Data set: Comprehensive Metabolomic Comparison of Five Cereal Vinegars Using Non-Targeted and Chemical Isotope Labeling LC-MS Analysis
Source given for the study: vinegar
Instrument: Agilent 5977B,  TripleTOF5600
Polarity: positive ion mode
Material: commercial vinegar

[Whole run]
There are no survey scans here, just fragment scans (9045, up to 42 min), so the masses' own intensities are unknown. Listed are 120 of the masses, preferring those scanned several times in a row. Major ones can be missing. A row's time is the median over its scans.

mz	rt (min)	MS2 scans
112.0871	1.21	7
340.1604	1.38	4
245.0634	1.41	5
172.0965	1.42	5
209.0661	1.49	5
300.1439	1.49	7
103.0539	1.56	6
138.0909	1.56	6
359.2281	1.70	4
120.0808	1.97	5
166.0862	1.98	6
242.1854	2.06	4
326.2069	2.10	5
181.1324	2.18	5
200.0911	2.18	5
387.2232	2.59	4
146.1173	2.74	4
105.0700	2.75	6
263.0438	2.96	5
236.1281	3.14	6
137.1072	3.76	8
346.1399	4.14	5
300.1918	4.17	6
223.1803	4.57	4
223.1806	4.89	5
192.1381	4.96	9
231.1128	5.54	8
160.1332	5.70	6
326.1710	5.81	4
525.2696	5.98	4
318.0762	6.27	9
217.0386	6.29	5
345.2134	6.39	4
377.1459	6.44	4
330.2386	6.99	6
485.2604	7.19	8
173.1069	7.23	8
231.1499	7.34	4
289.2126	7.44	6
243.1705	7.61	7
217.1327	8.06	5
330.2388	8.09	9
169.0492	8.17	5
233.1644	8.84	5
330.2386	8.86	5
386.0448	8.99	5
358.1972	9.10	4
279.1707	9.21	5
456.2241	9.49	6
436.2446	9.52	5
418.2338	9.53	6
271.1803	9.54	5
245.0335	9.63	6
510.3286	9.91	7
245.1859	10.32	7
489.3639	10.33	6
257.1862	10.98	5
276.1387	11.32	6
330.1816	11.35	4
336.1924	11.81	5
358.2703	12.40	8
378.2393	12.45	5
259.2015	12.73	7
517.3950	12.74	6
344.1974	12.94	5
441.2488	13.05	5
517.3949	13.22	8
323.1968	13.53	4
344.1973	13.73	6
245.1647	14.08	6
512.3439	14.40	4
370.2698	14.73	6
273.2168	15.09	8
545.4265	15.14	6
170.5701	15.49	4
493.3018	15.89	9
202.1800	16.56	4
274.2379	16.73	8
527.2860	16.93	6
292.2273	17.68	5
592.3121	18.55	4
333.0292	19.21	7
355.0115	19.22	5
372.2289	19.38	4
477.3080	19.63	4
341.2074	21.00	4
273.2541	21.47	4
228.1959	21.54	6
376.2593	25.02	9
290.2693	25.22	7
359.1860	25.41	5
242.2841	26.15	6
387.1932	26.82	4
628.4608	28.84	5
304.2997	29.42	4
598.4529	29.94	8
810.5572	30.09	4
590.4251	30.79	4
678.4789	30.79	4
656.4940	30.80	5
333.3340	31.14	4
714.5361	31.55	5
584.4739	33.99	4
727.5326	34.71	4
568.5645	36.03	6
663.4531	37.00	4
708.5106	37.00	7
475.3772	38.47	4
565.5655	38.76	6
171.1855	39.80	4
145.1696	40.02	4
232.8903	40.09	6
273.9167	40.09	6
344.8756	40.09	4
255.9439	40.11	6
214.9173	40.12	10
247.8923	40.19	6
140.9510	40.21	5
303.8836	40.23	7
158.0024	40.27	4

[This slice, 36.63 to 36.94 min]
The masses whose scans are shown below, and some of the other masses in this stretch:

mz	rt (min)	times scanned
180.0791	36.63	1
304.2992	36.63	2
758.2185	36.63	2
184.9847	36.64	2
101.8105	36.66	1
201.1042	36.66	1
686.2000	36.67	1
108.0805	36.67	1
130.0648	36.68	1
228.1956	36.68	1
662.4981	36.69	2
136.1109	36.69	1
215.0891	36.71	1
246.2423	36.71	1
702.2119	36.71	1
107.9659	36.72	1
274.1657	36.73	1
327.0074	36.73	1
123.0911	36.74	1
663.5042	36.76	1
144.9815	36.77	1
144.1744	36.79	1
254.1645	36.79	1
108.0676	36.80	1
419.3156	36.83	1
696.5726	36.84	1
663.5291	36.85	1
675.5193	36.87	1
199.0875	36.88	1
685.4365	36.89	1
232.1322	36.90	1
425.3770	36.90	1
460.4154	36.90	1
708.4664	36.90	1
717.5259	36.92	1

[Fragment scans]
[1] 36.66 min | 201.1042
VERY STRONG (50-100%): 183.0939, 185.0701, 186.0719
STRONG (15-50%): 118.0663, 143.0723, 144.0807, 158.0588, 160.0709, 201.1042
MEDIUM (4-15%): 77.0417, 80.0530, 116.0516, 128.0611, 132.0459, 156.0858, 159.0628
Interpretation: Mass differences fit H2O to 183.0939. Low-mass fragments fit 118.0663 C8H8N+.

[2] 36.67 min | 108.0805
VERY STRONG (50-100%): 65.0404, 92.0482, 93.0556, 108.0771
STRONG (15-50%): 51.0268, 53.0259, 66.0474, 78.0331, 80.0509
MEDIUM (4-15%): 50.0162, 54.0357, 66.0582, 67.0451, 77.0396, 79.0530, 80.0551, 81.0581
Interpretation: Low-mass fragments fit 93.0556 C3H9O3+, 77.0396 C6H5+.

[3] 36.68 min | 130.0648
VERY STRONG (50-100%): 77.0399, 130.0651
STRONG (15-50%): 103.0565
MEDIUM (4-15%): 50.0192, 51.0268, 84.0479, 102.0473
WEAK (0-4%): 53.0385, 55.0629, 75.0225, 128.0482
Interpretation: Ion formula probably C9H8N+. This spectrum alone may not be enough to confirm it.

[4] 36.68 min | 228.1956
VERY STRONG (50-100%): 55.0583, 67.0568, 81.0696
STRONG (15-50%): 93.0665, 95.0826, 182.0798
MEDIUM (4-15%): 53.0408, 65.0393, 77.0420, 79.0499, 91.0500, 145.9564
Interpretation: Ion formula probably C13H26NO2+. This spectrum alone may not be enough to confirm it. Some main peaks are unassigned, so the spectrum may be mixed.

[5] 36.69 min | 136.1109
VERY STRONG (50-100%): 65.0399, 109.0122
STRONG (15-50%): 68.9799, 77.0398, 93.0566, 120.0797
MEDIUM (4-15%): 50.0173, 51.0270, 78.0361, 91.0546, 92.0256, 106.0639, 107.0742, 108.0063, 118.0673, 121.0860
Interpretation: The ion is C9H14N+.

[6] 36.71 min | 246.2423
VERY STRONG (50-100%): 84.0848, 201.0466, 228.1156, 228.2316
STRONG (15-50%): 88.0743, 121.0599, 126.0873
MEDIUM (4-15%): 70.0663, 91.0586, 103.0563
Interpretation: Mass differences fit H2O to 228.2316.

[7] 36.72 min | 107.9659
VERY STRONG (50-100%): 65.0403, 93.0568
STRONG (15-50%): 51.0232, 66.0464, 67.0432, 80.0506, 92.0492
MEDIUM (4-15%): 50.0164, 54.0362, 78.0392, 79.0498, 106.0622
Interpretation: No confident match or formula.

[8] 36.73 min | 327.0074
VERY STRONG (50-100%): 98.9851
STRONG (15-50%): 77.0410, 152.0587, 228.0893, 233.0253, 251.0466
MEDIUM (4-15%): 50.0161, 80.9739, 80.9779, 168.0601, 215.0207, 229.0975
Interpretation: Ion C9H19Cl3O4P+, likely [M+H]+ of C9H18Cl3O4P; structure open.

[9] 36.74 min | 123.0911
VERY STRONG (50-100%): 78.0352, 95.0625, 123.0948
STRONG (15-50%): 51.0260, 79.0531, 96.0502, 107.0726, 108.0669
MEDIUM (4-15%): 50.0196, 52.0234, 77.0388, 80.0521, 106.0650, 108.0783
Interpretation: Low-mass fragments fit 106.0650 C7H8N+, 77.0388 C6H5+.

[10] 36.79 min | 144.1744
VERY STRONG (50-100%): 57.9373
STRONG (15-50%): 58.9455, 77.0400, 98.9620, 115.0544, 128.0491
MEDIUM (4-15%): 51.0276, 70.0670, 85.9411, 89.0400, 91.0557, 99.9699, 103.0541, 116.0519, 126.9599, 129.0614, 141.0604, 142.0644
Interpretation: No confident match or formula.

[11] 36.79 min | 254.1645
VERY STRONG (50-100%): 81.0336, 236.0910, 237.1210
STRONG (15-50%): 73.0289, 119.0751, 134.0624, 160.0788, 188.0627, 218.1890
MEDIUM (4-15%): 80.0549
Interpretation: Mass differences fit HCl to 218.1890.

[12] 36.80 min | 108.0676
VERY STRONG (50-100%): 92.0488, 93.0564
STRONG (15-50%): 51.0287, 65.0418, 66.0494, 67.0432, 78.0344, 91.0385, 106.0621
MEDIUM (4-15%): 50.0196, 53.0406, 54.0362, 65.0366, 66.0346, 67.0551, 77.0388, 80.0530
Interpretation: Low-mass fragments fit 78.0344 C5H4N+, 77.0388 C6H5+, 66.0346 C4H4N+.

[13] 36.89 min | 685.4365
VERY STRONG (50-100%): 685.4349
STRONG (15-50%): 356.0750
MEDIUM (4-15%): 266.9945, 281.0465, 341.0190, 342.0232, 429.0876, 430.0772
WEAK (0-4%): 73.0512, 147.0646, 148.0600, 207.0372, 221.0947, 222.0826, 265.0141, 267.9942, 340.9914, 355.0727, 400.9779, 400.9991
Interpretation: The ion is C42H63NaO4P+. Another ion of the same compound would help confirm this.

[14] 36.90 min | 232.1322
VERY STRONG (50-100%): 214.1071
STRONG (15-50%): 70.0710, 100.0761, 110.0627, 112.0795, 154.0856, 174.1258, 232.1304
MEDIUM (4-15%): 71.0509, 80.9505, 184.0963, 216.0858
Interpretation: Ion formula probably C14H18NO2+. Some main peaks are unassigned, so the spectrum may be mixed.

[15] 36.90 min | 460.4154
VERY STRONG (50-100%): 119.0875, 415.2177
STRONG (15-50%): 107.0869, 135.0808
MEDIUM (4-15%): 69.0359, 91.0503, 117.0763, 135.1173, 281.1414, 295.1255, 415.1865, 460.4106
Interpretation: Low-mass fragments fit 135.1173 C10H15+, 107.0869 C8H11+.

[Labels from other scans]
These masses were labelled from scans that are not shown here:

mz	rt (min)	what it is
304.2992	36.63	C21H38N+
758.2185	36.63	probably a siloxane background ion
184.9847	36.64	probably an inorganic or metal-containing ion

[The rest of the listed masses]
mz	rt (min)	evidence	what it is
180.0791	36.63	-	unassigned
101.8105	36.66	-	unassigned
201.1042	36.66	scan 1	unassigned
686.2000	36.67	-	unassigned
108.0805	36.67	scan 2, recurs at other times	unassigned (perhaps background, or a peak's tail)
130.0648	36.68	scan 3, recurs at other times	tentatively C9H8N+ (perhaps background, or a peak's tail)
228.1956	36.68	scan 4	tentatively C13H26NO2+ (the spectrum may be mixed)
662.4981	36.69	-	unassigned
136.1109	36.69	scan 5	probably C9H14N+
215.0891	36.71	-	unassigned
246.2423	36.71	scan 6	unassigned
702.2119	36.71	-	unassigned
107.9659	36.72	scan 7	unassigned
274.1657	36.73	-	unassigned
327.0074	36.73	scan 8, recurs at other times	probably C9H18Cl3O4P [M+H]+ (perhaps background, or a peak's tail)
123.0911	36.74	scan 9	unassigned
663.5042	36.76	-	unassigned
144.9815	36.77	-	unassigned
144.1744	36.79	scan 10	unassigned
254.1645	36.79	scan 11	unassigned
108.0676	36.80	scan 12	unassigned
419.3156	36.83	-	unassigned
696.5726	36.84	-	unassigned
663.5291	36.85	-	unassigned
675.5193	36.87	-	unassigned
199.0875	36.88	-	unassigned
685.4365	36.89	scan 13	probably C42H63NaO4P+
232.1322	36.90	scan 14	tentatively C14H18NO2+ (the spectrum may be mixed)
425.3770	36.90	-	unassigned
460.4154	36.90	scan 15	unassigned
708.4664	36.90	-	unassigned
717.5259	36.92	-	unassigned